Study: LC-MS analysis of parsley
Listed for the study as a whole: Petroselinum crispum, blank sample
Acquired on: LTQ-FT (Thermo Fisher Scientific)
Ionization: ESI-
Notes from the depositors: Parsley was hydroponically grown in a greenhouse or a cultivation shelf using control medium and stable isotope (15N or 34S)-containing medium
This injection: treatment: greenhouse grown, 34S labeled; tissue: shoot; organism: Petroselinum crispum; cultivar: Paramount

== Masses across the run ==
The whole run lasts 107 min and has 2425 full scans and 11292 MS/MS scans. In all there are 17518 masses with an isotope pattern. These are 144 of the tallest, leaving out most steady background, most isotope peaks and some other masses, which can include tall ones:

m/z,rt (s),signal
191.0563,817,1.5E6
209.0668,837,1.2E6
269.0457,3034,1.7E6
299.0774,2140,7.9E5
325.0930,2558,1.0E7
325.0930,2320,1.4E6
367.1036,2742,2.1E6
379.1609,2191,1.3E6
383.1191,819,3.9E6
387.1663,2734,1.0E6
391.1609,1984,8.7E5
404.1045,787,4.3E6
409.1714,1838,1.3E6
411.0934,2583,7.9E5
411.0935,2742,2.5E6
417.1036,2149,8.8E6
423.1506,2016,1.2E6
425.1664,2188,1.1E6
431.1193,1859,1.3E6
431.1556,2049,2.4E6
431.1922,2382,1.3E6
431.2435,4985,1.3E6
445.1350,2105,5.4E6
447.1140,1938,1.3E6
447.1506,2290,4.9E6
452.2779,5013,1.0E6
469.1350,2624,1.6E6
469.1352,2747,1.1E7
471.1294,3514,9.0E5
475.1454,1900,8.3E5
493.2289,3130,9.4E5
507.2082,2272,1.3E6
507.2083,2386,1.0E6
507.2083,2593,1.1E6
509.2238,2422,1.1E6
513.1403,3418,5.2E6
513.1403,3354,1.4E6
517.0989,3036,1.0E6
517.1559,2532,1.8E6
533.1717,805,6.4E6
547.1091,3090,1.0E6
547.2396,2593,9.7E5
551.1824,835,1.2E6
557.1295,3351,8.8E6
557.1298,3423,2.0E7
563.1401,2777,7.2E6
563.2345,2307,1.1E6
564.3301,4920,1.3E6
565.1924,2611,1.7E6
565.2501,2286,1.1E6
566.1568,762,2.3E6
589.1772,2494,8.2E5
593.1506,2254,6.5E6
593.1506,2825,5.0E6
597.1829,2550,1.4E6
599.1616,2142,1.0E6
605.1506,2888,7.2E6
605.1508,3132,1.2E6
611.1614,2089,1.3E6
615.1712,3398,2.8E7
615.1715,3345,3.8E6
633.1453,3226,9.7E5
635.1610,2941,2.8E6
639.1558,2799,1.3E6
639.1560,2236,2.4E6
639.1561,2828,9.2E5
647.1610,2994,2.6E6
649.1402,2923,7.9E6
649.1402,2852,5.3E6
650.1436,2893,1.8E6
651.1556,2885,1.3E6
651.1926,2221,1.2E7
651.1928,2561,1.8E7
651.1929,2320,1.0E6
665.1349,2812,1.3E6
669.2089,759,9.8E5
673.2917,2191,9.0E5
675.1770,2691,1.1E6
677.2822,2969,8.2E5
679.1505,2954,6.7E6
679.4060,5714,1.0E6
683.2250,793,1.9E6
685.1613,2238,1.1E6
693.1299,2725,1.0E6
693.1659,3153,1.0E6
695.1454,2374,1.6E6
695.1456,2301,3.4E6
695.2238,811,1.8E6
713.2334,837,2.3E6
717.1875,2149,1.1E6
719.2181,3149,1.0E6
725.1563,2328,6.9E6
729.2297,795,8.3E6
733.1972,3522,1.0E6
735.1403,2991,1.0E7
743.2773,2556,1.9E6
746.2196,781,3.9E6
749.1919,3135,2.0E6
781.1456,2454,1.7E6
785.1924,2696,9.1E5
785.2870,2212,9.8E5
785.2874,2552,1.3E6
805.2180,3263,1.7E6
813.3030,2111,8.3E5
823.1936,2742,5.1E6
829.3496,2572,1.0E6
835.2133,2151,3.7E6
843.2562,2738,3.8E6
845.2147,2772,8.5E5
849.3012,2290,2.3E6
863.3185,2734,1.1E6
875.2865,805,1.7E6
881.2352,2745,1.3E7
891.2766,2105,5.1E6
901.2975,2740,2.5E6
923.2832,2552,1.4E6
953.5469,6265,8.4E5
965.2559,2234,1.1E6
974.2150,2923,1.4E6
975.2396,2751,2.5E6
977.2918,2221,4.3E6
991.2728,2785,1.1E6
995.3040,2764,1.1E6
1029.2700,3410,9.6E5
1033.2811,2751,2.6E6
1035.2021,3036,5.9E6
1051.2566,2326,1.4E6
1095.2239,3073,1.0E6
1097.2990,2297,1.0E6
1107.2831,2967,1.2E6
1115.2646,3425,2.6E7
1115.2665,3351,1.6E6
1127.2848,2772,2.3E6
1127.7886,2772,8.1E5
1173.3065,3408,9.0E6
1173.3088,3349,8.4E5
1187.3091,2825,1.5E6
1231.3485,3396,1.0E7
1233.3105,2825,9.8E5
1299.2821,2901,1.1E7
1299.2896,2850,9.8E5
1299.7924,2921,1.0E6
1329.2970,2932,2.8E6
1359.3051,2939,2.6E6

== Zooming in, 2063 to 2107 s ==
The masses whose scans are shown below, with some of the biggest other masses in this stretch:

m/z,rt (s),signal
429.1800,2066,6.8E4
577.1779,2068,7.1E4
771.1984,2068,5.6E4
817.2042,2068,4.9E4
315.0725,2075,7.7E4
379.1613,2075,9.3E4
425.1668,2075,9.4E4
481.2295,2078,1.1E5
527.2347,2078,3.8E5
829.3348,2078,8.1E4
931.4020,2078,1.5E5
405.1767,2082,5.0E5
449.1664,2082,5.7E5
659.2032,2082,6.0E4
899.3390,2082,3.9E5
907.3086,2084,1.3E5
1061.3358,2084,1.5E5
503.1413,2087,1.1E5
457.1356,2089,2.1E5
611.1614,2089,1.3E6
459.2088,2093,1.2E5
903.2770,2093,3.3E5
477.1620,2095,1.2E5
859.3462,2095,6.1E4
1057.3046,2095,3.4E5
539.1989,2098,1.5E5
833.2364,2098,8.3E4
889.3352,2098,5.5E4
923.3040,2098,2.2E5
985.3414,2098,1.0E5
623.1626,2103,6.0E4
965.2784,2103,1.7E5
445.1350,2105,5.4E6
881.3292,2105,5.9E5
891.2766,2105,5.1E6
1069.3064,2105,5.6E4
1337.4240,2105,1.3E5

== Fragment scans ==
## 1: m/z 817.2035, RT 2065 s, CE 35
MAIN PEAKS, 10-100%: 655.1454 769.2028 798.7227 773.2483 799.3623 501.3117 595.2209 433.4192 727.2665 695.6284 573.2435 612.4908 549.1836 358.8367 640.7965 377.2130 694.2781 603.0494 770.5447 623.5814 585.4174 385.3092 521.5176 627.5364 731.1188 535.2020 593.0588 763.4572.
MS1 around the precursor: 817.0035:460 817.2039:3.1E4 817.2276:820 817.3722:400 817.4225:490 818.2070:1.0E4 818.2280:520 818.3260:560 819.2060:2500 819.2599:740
The ion is C34H41O23-. Much of the strong signal is not assigned to this ion.

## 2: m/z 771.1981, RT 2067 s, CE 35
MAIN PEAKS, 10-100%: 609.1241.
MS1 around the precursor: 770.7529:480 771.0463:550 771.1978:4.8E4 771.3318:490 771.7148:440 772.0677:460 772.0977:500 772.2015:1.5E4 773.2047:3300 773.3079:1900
The ion is C33H39O21-. A better scan would help confirm this.
Assigned peaks:
  609.1241 C30H25O14-

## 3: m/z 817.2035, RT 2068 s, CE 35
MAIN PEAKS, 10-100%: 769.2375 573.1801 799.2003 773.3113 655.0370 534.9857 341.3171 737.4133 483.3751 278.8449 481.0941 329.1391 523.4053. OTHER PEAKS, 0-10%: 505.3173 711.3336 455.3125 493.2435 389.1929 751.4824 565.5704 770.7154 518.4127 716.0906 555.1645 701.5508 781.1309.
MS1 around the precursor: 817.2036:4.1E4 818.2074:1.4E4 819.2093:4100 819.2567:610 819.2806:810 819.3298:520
The ion is C34H41O23-. A better scan would help confirm this. Much of the strong signal is not assigned to this ion.

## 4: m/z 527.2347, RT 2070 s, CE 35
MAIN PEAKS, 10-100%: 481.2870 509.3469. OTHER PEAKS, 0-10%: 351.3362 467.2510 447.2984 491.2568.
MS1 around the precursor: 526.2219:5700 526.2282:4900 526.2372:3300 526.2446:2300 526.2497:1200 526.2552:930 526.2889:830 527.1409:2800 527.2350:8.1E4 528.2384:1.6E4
Ion formula probably C22H39O14-. A better scan would help confirm this. Much of the strong signal is not assigned to this ion.

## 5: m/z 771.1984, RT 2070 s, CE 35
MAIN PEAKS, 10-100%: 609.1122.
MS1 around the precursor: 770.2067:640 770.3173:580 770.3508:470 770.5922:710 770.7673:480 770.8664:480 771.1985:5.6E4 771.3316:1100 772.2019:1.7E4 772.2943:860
The ion is C33H39O21-. A better scan would help confirm this.
Assigned peaks:
  609.1122 C26H25O17-

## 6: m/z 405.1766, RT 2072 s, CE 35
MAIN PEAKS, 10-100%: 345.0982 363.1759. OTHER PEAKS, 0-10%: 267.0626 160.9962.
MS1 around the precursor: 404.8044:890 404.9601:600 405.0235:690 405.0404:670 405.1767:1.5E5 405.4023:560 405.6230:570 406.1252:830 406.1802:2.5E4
The ion is C18H29O10-. A better scan would help confirm this. Much of the strong signal is not assigned to this ion.

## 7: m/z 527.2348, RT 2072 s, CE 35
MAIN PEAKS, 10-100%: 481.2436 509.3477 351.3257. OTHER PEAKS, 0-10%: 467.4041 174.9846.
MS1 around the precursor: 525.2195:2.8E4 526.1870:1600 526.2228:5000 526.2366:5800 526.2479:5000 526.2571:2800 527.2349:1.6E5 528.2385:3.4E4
Ion formula probably C22H39O14-. A better scan would help confirm this. Much of the strong signal is not assigned to this ion.

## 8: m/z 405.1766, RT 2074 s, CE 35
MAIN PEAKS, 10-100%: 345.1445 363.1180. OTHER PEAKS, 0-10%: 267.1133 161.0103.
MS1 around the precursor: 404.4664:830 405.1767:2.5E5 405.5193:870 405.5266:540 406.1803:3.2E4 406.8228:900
The ion is C18H29O10-. A better scan would help confirm this. Much of the strong signal is not assigned to this ion.

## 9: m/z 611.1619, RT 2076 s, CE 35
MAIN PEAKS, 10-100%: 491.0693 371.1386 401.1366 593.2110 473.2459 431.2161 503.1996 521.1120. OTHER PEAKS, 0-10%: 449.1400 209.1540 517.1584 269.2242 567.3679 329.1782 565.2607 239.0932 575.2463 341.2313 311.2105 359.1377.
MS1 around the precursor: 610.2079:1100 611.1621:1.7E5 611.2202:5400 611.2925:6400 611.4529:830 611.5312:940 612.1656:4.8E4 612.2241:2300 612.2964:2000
The ion is C27H31O16-. A better scan would help confirm this.

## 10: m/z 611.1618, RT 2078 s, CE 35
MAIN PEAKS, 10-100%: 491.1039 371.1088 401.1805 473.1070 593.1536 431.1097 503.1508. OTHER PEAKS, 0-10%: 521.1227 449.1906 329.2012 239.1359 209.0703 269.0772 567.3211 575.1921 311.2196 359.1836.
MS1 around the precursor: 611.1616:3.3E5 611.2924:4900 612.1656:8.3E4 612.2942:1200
The ion is C27H31O16-. A better scan would help confirm this.

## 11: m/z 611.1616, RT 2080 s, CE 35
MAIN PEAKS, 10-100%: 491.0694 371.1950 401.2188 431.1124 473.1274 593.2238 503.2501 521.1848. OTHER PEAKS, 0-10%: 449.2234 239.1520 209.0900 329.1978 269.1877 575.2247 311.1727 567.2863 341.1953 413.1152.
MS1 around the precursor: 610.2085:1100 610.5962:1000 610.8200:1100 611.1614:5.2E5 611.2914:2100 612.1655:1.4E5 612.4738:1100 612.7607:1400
The ion is C27H31O16-. A better scan would help confirm this. Much of the strong signal is not assigned to this ion.

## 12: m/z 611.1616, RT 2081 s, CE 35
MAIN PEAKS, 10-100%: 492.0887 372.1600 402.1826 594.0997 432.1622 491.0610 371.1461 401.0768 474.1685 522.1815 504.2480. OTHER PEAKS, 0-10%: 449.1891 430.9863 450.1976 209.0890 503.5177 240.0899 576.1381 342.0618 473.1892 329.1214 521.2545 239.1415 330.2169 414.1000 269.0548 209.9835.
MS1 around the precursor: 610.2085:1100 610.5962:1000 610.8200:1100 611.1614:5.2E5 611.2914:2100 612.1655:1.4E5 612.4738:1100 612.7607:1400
The ion is C27H31O16-. A better scan would help confirm this.

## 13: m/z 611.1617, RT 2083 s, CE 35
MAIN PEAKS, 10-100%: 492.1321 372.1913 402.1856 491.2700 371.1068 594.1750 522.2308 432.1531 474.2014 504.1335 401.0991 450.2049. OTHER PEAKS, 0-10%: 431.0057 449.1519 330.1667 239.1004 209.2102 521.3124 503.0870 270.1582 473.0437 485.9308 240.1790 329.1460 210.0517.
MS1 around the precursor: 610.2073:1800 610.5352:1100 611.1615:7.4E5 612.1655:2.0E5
The ion is C27H31O16-. A better scan would help confirm this.

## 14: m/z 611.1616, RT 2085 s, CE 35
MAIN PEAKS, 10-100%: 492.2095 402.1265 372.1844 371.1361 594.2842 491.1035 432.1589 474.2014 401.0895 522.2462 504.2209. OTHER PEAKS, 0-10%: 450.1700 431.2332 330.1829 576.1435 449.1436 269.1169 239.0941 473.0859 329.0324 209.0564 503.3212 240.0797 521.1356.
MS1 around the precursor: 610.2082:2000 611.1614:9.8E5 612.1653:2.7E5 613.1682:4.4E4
The ion is C27H31O16-. A better scan would help confirm this. Much of the strong signal is not assigned to this ion.

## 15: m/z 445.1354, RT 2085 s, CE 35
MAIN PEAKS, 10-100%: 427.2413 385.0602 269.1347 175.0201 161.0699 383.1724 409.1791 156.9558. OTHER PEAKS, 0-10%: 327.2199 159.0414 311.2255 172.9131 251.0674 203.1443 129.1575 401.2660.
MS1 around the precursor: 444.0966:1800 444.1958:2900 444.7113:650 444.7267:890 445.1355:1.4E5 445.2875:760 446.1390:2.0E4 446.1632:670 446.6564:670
The ion is C19H25O12-. A better scan would help confirm this. Much of the strong signal is not assigned to this ion.

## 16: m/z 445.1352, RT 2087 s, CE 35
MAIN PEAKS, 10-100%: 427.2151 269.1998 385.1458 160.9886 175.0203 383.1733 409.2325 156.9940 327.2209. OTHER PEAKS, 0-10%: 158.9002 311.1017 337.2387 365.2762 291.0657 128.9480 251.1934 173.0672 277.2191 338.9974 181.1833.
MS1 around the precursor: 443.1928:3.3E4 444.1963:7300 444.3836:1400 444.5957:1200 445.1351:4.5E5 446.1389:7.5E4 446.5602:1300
The ion is C19H25O12-. A better scan would help confirm this. Much of the strong signal is not assigned to this ion.

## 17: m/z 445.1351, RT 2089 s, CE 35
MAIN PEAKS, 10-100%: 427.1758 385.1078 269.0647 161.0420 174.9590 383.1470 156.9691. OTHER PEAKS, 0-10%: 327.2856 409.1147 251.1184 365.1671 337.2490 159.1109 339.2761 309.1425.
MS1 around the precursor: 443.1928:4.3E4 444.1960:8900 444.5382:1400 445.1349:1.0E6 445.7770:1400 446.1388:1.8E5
The ion is C19H25O12-. A better scan would help confirm this. Much of the strong signal is not assigned to this ion.

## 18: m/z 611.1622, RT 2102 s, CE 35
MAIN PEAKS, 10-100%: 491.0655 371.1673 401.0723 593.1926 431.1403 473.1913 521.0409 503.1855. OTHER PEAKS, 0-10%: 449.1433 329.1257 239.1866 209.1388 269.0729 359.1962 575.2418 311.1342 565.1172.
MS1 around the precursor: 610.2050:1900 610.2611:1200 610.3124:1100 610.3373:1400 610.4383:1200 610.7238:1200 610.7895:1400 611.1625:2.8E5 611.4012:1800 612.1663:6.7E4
The ion is C27H31O16-. A better scan would help confirm this.

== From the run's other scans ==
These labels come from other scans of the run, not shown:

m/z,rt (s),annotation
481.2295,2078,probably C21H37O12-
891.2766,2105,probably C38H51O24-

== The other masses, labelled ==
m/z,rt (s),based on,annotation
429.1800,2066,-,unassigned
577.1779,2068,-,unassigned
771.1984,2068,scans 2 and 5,probably C33H39O21-
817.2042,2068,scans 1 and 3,probably C34H41O23- (the spectrum may be mixed)
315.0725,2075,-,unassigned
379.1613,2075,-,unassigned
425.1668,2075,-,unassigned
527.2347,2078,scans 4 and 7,tentatively C22H39O14- (the spectrum may be mixed)
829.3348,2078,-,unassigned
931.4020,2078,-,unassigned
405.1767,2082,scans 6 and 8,probably C18H29O10- (the spectrum may be mixed)
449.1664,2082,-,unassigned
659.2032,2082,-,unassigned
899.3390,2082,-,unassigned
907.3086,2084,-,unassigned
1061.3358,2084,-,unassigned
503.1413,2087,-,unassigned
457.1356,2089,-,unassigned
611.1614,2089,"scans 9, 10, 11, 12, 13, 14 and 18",probably C27H31O16-
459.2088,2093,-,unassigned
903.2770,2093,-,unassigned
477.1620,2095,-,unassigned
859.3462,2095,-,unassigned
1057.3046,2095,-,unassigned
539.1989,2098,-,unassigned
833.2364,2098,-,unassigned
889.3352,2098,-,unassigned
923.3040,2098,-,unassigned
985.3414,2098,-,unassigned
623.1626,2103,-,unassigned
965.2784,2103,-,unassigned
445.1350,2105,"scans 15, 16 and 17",probably C19H25O12- (the spectrum may be mixed)
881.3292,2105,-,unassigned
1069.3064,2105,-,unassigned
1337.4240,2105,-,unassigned